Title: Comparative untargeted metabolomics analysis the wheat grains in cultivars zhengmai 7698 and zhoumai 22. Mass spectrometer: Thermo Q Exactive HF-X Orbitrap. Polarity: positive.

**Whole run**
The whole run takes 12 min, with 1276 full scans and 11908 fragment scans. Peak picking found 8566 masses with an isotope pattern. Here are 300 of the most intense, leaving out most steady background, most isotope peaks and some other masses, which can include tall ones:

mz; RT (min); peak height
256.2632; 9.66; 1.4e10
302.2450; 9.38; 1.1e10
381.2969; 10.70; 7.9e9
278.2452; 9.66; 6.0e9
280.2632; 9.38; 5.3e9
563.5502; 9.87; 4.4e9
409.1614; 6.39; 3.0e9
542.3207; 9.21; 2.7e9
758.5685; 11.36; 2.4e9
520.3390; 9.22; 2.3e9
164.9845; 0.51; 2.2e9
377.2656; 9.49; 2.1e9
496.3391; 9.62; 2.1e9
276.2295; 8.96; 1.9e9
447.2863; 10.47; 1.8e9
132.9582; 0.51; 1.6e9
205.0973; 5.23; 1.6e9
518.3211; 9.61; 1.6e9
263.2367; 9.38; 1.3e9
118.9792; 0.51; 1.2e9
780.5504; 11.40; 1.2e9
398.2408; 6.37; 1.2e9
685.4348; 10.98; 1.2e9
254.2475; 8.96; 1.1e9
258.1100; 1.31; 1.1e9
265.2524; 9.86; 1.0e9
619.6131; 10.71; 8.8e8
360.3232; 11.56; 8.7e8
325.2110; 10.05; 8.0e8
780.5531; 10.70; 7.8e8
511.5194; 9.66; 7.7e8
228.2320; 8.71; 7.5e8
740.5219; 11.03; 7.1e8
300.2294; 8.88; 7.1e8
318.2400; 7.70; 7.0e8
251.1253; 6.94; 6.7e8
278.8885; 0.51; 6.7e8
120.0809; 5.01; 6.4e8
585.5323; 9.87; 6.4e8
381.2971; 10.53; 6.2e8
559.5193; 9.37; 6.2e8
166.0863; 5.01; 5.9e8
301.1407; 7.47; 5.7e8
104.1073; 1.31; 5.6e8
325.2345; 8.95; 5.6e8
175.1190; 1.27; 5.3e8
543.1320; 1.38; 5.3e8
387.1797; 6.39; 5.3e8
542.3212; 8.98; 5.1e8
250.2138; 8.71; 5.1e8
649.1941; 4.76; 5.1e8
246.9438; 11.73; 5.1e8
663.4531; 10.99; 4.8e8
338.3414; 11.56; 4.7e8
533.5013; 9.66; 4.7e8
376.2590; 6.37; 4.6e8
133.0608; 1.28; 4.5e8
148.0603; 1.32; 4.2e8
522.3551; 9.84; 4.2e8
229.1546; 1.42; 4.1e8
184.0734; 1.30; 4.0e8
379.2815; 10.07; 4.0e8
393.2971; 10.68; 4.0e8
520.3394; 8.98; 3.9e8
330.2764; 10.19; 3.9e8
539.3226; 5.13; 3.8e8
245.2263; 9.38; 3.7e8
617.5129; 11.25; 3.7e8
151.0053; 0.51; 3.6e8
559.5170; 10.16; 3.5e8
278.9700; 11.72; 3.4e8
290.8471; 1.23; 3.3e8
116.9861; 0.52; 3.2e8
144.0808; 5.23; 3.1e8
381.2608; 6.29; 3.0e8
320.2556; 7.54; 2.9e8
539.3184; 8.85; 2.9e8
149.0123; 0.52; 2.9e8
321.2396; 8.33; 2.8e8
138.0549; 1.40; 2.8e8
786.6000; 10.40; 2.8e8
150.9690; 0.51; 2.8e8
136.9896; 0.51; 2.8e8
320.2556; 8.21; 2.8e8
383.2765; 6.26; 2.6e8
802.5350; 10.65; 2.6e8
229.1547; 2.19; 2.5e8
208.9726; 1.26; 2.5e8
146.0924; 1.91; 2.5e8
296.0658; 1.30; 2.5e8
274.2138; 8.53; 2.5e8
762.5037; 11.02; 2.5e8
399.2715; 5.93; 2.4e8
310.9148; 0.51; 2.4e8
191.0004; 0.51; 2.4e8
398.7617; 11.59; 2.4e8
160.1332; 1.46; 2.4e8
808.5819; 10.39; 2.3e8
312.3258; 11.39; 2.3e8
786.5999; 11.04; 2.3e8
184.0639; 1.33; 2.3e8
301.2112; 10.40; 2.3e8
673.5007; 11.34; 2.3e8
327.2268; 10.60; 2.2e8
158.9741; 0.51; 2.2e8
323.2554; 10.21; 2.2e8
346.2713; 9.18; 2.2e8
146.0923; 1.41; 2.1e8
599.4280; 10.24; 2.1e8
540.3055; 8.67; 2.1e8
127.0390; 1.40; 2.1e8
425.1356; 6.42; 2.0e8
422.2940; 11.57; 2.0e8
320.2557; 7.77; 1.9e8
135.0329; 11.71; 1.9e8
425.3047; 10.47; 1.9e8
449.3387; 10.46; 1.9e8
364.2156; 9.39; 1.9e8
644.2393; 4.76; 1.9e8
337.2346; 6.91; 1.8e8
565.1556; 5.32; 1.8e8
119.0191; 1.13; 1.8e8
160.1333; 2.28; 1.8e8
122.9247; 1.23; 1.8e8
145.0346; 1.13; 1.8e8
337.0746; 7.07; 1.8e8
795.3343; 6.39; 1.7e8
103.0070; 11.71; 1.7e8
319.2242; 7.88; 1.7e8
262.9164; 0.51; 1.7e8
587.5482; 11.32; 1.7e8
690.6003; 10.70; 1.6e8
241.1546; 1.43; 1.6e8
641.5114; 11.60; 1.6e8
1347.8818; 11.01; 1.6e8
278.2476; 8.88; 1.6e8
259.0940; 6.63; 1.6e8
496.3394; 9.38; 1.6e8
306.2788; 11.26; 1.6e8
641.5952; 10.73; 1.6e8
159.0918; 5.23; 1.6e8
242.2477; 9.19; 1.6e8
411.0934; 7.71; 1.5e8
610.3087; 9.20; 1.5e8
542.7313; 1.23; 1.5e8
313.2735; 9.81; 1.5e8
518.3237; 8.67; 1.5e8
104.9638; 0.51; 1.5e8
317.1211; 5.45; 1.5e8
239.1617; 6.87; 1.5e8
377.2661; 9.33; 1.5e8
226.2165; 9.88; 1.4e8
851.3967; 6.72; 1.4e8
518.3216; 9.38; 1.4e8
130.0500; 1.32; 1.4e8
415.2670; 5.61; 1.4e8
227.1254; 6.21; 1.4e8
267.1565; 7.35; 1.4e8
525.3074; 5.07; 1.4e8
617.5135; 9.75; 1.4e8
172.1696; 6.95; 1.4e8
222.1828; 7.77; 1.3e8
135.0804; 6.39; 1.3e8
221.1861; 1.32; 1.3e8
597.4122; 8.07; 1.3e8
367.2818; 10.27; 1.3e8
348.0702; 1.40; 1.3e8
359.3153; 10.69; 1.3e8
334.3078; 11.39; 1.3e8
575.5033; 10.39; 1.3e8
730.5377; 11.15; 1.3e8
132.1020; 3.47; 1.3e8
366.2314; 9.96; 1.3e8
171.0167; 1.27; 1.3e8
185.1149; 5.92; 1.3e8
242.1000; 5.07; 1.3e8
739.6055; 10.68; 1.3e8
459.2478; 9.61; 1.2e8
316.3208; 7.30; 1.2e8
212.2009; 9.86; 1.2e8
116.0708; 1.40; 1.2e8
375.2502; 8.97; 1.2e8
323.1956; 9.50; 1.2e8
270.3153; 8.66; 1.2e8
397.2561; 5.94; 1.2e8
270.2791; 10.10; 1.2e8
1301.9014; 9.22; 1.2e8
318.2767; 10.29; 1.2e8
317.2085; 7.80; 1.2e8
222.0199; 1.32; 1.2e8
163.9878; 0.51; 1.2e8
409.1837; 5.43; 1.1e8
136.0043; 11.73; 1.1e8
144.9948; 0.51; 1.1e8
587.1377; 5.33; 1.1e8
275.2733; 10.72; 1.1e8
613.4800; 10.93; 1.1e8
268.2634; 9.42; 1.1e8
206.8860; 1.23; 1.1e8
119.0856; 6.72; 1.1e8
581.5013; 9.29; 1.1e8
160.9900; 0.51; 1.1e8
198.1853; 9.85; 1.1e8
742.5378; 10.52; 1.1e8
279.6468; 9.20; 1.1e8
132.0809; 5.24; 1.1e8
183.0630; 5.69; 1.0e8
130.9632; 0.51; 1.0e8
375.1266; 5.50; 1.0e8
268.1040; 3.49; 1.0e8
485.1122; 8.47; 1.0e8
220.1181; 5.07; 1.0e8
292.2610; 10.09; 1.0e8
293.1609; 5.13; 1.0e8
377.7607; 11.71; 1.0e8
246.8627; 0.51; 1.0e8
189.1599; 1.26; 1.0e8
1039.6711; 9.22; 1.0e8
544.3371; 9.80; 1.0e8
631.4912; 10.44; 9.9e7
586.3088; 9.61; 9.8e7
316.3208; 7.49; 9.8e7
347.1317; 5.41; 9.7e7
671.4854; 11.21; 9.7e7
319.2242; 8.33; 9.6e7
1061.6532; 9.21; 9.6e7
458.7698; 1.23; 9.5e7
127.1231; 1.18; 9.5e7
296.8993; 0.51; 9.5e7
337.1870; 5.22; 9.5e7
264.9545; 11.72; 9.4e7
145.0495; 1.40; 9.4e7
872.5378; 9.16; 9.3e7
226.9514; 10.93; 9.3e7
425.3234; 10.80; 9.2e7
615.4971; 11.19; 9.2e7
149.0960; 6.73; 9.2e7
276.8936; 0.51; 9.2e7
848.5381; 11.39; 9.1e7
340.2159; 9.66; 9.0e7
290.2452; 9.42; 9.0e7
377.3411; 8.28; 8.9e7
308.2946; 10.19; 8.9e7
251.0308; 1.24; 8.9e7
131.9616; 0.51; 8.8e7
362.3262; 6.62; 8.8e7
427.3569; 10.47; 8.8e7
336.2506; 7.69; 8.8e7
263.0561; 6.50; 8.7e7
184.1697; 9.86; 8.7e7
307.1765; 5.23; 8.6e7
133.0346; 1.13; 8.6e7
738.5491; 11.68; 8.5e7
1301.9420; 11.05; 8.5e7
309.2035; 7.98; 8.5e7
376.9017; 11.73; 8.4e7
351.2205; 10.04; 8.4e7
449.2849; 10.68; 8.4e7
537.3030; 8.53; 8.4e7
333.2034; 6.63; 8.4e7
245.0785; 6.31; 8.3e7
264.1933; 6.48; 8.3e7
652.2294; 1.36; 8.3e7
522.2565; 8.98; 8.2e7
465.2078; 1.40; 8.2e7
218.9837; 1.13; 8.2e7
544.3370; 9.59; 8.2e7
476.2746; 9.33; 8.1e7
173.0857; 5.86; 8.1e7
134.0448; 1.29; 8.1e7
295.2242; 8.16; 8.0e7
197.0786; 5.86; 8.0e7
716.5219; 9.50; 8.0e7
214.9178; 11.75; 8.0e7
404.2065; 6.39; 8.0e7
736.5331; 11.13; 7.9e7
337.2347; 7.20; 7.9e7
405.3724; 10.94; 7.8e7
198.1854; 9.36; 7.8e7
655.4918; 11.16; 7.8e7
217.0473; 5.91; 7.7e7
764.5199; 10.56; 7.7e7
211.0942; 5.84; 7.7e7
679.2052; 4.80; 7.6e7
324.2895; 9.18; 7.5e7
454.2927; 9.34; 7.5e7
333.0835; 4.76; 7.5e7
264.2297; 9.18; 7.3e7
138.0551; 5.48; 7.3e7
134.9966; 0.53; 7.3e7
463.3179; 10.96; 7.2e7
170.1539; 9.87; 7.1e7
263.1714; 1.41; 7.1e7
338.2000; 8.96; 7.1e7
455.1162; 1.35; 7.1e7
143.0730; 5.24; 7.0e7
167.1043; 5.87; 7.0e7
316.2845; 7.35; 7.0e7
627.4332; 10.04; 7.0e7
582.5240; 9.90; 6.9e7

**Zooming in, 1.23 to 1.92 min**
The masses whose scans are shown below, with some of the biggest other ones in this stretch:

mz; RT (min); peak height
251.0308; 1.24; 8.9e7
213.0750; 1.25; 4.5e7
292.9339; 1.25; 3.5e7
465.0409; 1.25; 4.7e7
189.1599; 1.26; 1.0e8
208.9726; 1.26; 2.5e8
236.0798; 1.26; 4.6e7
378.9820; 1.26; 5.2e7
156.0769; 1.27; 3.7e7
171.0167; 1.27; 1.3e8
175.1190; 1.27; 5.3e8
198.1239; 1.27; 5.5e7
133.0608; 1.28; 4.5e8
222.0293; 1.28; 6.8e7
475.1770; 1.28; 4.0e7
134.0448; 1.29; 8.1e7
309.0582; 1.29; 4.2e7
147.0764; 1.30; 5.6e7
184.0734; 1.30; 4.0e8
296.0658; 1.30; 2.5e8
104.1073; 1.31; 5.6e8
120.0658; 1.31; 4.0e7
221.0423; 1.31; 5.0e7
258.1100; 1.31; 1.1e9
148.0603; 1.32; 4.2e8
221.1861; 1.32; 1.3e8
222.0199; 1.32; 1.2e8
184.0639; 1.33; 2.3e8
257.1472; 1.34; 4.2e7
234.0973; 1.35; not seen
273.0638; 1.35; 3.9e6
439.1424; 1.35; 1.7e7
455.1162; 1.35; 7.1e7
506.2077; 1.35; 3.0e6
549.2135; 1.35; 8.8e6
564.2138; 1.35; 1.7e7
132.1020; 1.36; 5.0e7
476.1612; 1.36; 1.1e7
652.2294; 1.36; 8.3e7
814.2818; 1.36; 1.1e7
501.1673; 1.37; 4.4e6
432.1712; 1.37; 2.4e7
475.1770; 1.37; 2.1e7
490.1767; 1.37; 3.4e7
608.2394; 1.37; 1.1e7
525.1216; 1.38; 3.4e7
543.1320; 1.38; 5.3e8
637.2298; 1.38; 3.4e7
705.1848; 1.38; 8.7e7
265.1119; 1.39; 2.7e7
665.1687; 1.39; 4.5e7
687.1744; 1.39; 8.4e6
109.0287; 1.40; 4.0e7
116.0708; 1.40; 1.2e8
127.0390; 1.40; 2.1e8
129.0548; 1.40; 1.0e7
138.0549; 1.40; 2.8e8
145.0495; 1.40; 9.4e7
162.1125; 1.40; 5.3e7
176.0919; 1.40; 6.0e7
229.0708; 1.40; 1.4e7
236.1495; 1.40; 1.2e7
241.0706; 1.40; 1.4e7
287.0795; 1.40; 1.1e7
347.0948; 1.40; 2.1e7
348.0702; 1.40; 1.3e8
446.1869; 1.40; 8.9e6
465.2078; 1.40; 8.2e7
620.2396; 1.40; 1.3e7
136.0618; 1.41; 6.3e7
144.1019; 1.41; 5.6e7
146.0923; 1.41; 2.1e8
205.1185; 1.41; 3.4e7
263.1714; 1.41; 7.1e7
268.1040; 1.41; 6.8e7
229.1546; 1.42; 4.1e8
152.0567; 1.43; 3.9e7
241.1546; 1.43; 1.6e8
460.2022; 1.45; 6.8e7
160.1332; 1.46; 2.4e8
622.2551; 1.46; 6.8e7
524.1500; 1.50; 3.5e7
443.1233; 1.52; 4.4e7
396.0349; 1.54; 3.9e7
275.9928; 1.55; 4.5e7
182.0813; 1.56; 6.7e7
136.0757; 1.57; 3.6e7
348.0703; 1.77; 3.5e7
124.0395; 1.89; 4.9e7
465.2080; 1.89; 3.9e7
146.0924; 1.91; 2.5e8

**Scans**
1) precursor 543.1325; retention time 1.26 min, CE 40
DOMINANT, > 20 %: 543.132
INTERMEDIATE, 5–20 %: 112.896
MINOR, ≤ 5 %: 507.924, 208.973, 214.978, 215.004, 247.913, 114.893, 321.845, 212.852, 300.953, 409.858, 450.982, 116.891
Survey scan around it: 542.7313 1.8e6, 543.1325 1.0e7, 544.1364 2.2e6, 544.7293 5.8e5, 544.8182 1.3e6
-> Ion formula probably C21H28NaO15+. This scan alone may not settle the call.

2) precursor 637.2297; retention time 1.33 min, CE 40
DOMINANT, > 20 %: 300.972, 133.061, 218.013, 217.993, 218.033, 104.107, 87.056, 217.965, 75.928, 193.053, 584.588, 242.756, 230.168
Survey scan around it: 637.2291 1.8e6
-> By mass alone: 104.107 C5H14NO+, 87.056 C3H7N2O+. Formula: undetermined. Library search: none.

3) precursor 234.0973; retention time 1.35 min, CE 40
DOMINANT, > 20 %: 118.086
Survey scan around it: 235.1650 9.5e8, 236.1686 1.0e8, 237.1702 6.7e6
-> Ion formula probably C9H16NO6+. (p = 0.81)

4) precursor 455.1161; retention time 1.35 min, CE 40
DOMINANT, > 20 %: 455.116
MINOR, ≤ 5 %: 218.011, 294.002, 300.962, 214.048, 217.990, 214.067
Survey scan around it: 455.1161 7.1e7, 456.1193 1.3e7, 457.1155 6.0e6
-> Formula candidates: C14H24N4O11P+ 0.15. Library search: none.

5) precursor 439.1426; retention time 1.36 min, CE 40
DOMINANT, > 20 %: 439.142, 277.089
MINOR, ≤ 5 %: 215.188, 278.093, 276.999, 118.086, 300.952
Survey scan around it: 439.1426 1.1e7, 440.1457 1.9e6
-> Neutral losses: C6H10O5 to 277.089. Ion C15H28NaO13+, likely [M+Na]+ of C15H28O13; structure open. (p = 0.73).
Possible structures for C15H28O13 [M+Na]+ (probability):
OCC(O)COC1OC(CO)C(OC2OC(CO)C(O)C(O)C2O)C(O)C1O, p=7%
2-(D-glucopyranosyloxy)-3-hydroxypropyl D-galactopyranoside, OCC(COC1OC(CO)C(O)C(O)C1O)OC1OC(CO)C(O)C(O)C1O, p=5%
OCC1OC(OCC(O)COC2OC(CO)C(O)C(O)C2O)C(O)C(O)C1O, p=3%
none of these, p=85%

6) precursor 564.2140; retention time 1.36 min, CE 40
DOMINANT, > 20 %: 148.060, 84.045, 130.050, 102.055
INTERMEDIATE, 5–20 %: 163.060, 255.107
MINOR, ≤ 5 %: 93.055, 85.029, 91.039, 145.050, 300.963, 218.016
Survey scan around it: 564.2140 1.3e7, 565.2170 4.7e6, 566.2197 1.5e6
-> By mass alone: 130.050 C5H8NO3+, 102.055 C4H8NO2+, 84.045 C4H6NO+. Formula: undetermined. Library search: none.

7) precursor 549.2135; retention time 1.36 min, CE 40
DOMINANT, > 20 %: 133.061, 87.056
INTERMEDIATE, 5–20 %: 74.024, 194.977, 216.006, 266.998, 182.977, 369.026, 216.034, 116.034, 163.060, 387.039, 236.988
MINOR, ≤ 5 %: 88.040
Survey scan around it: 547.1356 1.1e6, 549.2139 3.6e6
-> By mass alone: 116.034 C4H6NO3+, 87.056 C3H7N2O+, 74.024 C2H4NO2+. Formula: undetermined. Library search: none.

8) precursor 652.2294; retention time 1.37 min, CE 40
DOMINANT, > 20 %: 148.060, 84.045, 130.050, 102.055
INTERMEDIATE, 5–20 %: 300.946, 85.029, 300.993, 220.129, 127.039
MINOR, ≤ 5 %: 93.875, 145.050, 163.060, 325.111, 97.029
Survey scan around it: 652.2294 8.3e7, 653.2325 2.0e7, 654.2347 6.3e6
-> By mass alone: 130.050 C5H8NO3+, 102.055 C4H8NO2+, 85.029 C4H5O2+, 84.045 C4H6NO+. Formula: undetermined. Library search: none.

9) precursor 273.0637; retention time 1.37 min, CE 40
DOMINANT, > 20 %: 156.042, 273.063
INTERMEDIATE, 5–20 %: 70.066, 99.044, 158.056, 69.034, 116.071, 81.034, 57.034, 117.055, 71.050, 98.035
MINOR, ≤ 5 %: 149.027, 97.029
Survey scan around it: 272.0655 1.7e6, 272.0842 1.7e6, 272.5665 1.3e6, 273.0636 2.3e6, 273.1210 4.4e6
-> By mass alone: 116.071 C5H10NO2+, 99.044 C5H7O2+, 81.034 C5H5O+, 70.066 C4H8N+, 69.034 C4H5O+. Formula candidates: C11H14ClN2O4+ 0.22; C10H14N2O5P+ 0.12. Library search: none. The spectrum may be mixed.

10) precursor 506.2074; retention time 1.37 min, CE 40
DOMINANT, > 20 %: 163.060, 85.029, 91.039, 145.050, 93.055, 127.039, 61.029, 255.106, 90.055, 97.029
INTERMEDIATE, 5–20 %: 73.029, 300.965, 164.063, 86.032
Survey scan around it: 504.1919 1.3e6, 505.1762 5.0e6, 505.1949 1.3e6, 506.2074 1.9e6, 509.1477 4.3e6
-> Fragment formulas: 163.060 C6H11O5+, 145.050 C6H9O4+, 91.039 C3H7O3+, 85.029 C4H5O2+. Ion formula probably C18H36NO15+. (p = 0.83)

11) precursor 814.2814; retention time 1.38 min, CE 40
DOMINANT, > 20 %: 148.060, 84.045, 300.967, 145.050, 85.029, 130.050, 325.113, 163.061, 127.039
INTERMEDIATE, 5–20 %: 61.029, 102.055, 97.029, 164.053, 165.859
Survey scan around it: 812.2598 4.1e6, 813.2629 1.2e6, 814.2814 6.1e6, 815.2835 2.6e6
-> By mass alone: 130.050 C5H8NO3+, 102.055 C4H8NO2+, 85.029 C4H5O2+, 84.045 C4H6NO+, 61.029 C2H5O2+. Formula: undetermined. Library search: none.

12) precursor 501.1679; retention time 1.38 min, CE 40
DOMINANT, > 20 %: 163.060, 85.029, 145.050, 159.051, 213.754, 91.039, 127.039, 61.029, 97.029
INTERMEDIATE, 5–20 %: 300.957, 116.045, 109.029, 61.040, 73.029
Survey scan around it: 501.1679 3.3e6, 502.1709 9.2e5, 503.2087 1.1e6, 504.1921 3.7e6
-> By mass alone: 109.029 C6H5O2+, 97.029 C5H5O2+, 91.039 C3H7O3+, 85.029 C4H5O2+, 61.029 C2H5O2+. Formula: undetermined. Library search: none.

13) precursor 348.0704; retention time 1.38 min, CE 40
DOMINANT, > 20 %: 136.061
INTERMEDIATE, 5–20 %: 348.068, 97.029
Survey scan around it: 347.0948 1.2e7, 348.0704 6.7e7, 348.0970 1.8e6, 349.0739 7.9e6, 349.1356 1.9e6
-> [M+H]+ of C10H14N5O7P, probably adenosine 5'-monophosphate, Nc1ncnc2c1ncn2C1OC(COP(=O)(O)O)C(O)C1O. (p = 0.79). Class: Purine nucleotides.
Possible structures for C10H14N5O7P [M+H]+ (probability):
adenosine 5'-monophosphate, Nc1ncnc2c1ncn2C1OC(COP(=O)(O)O)C(O)C1O, p=79%
2'-Adenylic acid, Nc1ncnc2c1ncn2C1OC(CO)C(O)C1OP(=O)(O)O, p=5%
3'-AMP, Nc1ncnc2c1ncn2C1OC(CO)C(OP(=O)(O)O)C1O, p=4%
7-(5-O-phosphono-ribofuranosyl)-7H-purin-2-amine, N=c1nc2ncn(C3OC(COP(=O)(O)O)C(O)C3O)c2c[nH]1, p=3%
none of these, p=9%

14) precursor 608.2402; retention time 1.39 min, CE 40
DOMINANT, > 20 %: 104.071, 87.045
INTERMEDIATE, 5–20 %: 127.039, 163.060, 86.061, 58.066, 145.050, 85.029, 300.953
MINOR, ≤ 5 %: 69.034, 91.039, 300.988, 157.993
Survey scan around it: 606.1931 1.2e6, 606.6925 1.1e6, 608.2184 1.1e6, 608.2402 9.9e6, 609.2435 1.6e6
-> Fragment formulas: 127.039 C6H7O3+, 87.045 C4H7O2+. Ion formula probably C22H42NO18+. (p = 0.73)

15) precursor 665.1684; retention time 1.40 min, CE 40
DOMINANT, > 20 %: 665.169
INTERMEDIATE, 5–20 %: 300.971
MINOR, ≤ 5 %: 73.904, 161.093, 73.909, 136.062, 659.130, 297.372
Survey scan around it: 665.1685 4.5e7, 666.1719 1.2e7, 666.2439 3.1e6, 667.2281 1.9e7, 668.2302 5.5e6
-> The ion is C25H38KO18+. This ion alone may not settle the call.

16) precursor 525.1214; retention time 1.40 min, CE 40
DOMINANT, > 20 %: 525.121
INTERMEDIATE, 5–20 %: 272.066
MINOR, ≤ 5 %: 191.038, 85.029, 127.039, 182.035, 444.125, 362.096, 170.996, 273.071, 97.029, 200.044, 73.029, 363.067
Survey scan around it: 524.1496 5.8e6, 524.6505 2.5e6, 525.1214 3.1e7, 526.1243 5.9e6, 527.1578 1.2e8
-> The ion is C21H26NaO14+. This ion alone may not settle the call.

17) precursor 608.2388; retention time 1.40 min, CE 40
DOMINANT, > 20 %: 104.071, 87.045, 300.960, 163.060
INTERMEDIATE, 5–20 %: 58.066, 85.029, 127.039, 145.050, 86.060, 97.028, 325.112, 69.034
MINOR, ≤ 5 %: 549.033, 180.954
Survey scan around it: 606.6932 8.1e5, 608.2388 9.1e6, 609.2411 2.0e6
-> Fragments: 163.060 C6H11O5+, 87.045 C4H7O2+, 85.029 C4H5O2+. Ion formula probably C22H42NO18+. (p = 0.73)

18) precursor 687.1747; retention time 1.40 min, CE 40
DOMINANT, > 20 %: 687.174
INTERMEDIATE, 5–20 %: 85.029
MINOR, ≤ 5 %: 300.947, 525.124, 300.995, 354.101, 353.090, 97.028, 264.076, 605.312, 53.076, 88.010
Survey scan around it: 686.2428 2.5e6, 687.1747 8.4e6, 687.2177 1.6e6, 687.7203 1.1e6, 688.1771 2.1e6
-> Neutral losses: C6H10O5 to 525.124. Ion formula probably C27H36NaO19+. This scan alone may not settle the call. (p = 0.75)

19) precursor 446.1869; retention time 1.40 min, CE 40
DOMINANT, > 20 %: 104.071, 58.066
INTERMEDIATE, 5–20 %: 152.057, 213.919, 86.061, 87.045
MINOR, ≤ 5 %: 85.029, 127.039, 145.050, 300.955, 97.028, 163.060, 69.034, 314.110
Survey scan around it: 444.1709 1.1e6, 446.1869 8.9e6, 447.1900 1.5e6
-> By mass alone: 104.071 C4H10NO2+, 87.045 C4H7O2+, 86.061 C4H8NO+, 58.066 C3H8N+. Formula: undetermined. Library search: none.

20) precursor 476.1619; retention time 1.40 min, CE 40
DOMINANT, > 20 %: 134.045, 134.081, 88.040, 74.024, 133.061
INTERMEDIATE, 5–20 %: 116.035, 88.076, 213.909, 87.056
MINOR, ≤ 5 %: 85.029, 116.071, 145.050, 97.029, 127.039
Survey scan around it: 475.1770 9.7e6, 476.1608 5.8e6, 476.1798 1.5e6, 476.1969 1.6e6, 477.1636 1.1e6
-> By mass alone: 134.081 C5H12NO3+, 116.035 C4H6NO3+, 88.076 C4H10NO+, 88.040 C3H6NO2+, 74.024 C2H4NO2+. Formula candidates: C17H26N5O11+ 0.24. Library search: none.

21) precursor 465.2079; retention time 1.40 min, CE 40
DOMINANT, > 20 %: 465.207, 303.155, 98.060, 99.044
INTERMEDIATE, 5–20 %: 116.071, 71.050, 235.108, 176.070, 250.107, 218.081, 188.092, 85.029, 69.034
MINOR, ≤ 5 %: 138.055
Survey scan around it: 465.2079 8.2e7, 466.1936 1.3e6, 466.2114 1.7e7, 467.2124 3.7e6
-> Neutral losses: C6H10O5 to 303.155. Fragment formulas: 303.155 C13H23N2O6+, 235.108 C12H15N2O3+, 116.071 C5H10NO2+, 99.044 C5H7O2+, 98.060 C5H8NO+, 71.050 C4H7O+. Tentatively COC1=C(NC(CCC(N)=O)COC2OC(CO)C(O)C(O)C2O)CC(O)(CO)CC1=O or a related isomer (C19H32N2O11, [M+H]+). (p = 0.51).
Possible structures for C19H32N2O11 [M+H]+ (probability):
COC1=C(NC(CCC(N)=O)COC2OC(CO)C(O)C(O)C2O)CC(O)(CO)CC1=O, p=26%
COC1=C(NC(CCC(N)=O)COC2C(CO)OC(O)C(O)C2O)CC(O)(CO)CC1=O, p=13%
none of these, p=61%

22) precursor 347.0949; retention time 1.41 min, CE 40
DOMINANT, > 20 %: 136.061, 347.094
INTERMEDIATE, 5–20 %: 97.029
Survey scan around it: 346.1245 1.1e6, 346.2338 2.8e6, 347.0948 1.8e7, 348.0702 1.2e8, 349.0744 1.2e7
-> The ion is C12H20NaO10+. This ion alone may not settle the call. Some main peaks are unassigned, so the spectrum may be mixed.

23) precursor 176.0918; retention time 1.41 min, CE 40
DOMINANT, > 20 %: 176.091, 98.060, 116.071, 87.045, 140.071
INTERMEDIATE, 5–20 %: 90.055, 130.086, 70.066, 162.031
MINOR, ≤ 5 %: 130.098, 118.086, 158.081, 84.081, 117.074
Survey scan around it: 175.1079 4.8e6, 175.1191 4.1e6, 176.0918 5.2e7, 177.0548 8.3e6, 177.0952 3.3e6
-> Neutral losses: 2 H2O to 140.071, CH2O2 to 130.086, C2H4O2 to 116.071. [M+H]+ of C7H13NO4, probably Spermidic acid, O=C(O)CCCNCCC(=O)O. (p = 0.70). Class: Carboxylic acids and derivatives.
Possible structures for C7H13NO4 [M+H]+ (probability):
Spermidic acid, O=C(O)CCCNCCC(=O)O, p=70%
none of these, p=30%

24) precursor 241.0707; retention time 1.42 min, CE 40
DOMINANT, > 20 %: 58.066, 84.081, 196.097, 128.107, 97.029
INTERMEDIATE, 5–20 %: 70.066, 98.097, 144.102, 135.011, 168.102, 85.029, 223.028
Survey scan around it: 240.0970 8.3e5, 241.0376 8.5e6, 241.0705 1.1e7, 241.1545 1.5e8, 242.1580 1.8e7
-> By mass alone: 97.029 C5H5O2+, 85.029 C4H5O2+, 70.066 C4H8N+, 58.066 C3H8N+. Formula: undetermined. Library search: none. The spectrum may be mixed.

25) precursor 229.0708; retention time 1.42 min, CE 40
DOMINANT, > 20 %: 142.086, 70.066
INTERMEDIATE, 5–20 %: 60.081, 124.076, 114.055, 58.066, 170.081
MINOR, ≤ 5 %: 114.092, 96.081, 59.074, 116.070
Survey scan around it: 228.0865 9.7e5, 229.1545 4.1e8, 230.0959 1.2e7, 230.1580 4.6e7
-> By mass alone: 70.066 C4H8N+, 58.066 C3H8N+. Formula: undetermined. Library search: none. The spectrum may be mixed.

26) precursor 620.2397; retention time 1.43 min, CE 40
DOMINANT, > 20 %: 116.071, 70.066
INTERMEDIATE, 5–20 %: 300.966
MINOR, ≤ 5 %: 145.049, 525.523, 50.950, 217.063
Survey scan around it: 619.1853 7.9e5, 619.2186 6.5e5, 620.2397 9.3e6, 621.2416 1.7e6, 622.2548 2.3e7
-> Ion formula probably C23H42NO18+. (p = 0.56)

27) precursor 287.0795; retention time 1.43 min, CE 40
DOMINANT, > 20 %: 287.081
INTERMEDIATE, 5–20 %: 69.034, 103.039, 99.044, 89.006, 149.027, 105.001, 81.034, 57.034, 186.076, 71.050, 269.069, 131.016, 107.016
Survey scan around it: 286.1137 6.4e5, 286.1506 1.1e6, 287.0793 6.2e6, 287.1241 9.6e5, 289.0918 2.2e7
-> Neutral losses: H2O to 269.069, C6H12O6 to 107.016. By mass alone: 103.039 C4H7O3+, 99.044 C5H7O2+, 81.034 C5H5O+, 69.034 C4H5O+, 57.034 C3H5O+. Formula: undetermined. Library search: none.

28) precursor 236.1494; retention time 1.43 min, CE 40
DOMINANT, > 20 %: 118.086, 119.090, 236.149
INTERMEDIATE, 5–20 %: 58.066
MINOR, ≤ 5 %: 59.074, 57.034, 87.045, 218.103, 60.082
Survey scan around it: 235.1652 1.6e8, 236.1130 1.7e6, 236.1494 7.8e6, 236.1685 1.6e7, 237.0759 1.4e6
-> Assigned ions: 118.086 C5H12NO2+, 87.045 C4H7O2+, 58.066 C3H8N+, 57.034 C3H5O+. Ion formula probably C10H22NO5+. (p = 0.51) The spectrum may be mixed.

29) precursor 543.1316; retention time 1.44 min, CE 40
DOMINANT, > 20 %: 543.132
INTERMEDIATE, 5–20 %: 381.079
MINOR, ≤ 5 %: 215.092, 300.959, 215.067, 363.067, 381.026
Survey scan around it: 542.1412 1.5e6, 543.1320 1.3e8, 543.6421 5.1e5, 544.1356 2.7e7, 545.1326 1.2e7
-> Neutral losses: C6H10O5 to 381.079. Ion C21H28NaO15+, likely [M+Na]+ of C21H28O15; structure open. This scan alone may not settle the call. (p = 0.89)

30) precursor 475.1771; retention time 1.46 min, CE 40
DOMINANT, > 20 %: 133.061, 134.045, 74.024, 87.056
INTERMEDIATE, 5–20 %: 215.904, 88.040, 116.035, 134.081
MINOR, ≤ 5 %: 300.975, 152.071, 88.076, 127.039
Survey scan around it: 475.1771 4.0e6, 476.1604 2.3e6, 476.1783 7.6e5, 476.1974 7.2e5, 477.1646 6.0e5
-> Formula candidates: C16H31N2O14+ 0.58. If C16H31N2O14+: fragments: 134.045 C4H8NO4+, 133.061 C4H9N2O3+, 87.056 C3H7N2O+, 74.024 C2H4NO2+. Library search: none.

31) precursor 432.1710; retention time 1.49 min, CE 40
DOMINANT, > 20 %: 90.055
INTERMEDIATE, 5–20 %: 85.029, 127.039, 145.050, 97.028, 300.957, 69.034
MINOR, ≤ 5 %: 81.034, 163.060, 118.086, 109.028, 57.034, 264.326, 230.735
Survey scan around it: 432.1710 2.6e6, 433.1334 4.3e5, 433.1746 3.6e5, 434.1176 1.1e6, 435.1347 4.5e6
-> Formula candidates: C15H30NO13+ 0.81. If C15H30NO13+: assigned ions: 145.050 C6H9O4+, 127.039 C6H7O3+, 97.028 C5H5O2+, 85.029 C4H5O2+, 81.034 C5H5O+, 69.034 C4H5O+. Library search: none.

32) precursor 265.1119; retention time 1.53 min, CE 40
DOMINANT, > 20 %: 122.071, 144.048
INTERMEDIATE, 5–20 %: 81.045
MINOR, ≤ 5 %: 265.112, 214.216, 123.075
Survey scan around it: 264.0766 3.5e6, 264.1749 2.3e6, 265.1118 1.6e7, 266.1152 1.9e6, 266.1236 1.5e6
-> Fragment formulas: 144.048 C6H10NOS+, 122.071 C6H8N3+, 81.045 C4H5N2+. The ion is C12H17N4OS+. (p = 1.00)

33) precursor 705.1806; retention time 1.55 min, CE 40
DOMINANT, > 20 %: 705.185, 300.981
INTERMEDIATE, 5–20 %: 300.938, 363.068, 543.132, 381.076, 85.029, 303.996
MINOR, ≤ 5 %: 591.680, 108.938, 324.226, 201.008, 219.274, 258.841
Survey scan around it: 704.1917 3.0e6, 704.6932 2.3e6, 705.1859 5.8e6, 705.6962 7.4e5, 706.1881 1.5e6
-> Neutral losses: C12H20O10 to 381.076. By mass alone: 85.029 C4H5O2+. Formula: undetermined. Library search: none.

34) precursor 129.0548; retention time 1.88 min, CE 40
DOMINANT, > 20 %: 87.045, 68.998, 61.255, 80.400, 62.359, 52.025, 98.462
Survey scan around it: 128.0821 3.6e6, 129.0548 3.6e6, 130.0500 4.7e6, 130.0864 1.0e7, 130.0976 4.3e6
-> Neutral losses: C2H2O to 87.045. Assigned ions: 87.045 C4H7O2+, 68.998 C3HO2+. Ion formula probably C6H9O3+. (p = 0.89)

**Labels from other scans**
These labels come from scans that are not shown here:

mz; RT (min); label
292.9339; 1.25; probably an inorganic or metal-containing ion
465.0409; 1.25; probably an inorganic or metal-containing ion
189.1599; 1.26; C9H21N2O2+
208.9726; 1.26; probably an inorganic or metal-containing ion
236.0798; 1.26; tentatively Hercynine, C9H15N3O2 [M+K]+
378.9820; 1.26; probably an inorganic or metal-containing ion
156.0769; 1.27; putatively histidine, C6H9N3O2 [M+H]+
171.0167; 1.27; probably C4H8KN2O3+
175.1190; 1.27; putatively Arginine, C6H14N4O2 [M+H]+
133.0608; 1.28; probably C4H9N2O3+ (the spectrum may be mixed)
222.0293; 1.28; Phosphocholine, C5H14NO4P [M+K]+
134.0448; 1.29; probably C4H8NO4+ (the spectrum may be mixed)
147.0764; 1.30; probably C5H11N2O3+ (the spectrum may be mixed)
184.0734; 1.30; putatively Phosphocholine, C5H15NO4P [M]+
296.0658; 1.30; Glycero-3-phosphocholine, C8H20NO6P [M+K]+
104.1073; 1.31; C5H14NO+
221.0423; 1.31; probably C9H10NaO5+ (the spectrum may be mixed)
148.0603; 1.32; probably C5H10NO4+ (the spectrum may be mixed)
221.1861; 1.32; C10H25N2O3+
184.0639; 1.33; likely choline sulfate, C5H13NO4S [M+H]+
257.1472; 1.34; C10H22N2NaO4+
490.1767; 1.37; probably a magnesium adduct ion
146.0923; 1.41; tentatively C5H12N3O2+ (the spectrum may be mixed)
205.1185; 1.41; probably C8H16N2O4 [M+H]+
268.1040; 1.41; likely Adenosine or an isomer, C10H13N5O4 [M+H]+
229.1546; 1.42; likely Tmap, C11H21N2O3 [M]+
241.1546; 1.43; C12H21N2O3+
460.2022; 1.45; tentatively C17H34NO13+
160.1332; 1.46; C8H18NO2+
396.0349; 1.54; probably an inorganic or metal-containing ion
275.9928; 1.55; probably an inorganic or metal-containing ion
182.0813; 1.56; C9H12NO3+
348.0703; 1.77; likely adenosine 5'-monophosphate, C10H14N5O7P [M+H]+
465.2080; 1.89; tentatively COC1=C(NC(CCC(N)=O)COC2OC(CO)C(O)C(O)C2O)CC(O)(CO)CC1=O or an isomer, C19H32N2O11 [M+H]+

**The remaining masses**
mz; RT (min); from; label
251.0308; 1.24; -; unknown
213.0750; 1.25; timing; probably [M+K]+ of the molecule that gives 175.1190 (putatively Arginine)
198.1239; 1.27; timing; probably [M+H]+ of the molecule that gives 236.0798 (tentatively Hercynine)
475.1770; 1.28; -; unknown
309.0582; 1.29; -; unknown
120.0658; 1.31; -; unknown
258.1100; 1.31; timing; probably [M+H]+ of the molecule that gives 296.0658 (Glycero-3-phosphocholine)
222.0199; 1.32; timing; probably [M+K]+ of the molecule that gives 184.0639 (likely choline sulfate)
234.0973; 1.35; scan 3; tentatively C9H16NO6+ (not in the survey scan, so doubtful)
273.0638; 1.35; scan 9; unknown
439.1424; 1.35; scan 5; probably C15H28O13 [M+Na]+
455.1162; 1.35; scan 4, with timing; probably [M+K]+ of the molecule that gives 439.1424 (C15H28O13)
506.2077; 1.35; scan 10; tentatively C18H36NO15+
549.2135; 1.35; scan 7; unknown
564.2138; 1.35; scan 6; unknown
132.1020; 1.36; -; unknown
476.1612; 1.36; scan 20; unknown
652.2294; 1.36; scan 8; unknown
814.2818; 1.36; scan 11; unknown
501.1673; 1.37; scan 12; unknown
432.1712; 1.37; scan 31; unknown
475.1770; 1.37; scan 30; unknown
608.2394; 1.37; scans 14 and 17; tentatively C22H42NO18+
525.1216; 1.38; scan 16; probably C21H26NaO14+
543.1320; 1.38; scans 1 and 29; probably C21H28O15 [M+Na]+
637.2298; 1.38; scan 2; unknown
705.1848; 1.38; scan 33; unknown
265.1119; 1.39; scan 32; C12H17N4OS+
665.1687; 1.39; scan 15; probably C25H38KO18+
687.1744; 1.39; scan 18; tentatively C27H36NaO19+
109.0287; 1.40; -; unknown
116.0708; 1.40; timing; probably an in-source fragment of the molecule that gives 465.2078 (C19H32N2O11)
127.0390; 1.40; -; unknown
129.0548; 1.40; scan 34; tentatively C6H9O3+
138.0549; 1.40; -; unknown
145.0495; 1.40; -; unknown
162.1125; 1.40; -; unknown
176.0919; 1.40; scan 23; likely Spermidic acid, C7H13NO4 [M+H]+
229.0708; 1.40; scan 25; unknown
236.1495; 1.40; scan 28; tentatively C10H22NO5+ (the spectrum may be mixed)
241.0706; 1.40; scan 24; unknown
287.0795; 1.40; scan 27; unknown
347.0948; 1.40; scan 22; probably C12H20NaO10+ (the spectrum may be mixed)
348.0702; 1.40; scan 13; likely adenosine 5'-monophosphate, C10H14N5O7P [M+H]+
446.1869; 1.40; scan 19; unknown
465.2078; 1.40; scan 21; tentatively COC1=C(NC(CCC(N)=O)COC2OC(CO)C(O)C(O)C2O)CC(O)(CO)CC1=O or an isomer, C19H32N2O11 [M+H]+
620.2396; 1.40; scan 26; tentatively C23H42NO18+
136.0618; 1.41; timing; probably an in-source fragment of the molecule that gives 348.0702 (likely adenosine 5'-monophosphate)
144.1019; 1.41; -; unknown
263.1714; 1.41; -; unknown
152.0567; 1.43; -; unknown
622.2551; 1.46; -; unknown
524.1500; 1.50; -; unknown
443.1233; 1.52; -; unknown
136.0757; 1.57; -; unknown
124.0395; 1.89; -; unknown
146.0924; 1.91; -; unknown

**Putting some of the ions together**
- At 1.26 min, 2 masses probably come from one molecule, tentatively Hercynine (C9H15N3O2): 236.0798 [M+K]+ and 198.1239 [M+H]+.
- At 1.27 min, 2 masses probably come from one molecule, putatively Arginine (C6H14N4O2): 175.1190 [M+H]+ and 213.0750 [M+K]+.
- At 1.30 min, 2 masses probably come from one molecule, Glycero-3-phosphocholine (C8H20NO6P): 296.0658 [M+K]+ and 258.1100 [M+H]+.
- At 1.33 min, 2 masses probably come from one molecule, likely choline sulfate (C5H13NO4S): 184.0639 [M+H]+ and 222.0199 [M+K]+.
- At 1.35 min, 2 masses probably come from one molecule, C15H28O13: 439.1424 [M+Na]+ and 455.1162 [M+K]+.
- At 1.40 min, 2 masses probably come from one molecule, likely adenosine 5'-monophosphate (C10H14N5O7P): 348.0702 [M+H]+ and 136.0618 fragment.
- At 1.40 min, 2 masses probably come from one molecule, tentatively COC1=C(NC(CCC(N)=O)COC2OC(CO)C(O)C(O)C2O)CC(O)(CO)CC1=O or an isomer (C19H32N2O11): 465.2078 [M+H]+ and 116.0708 fragment.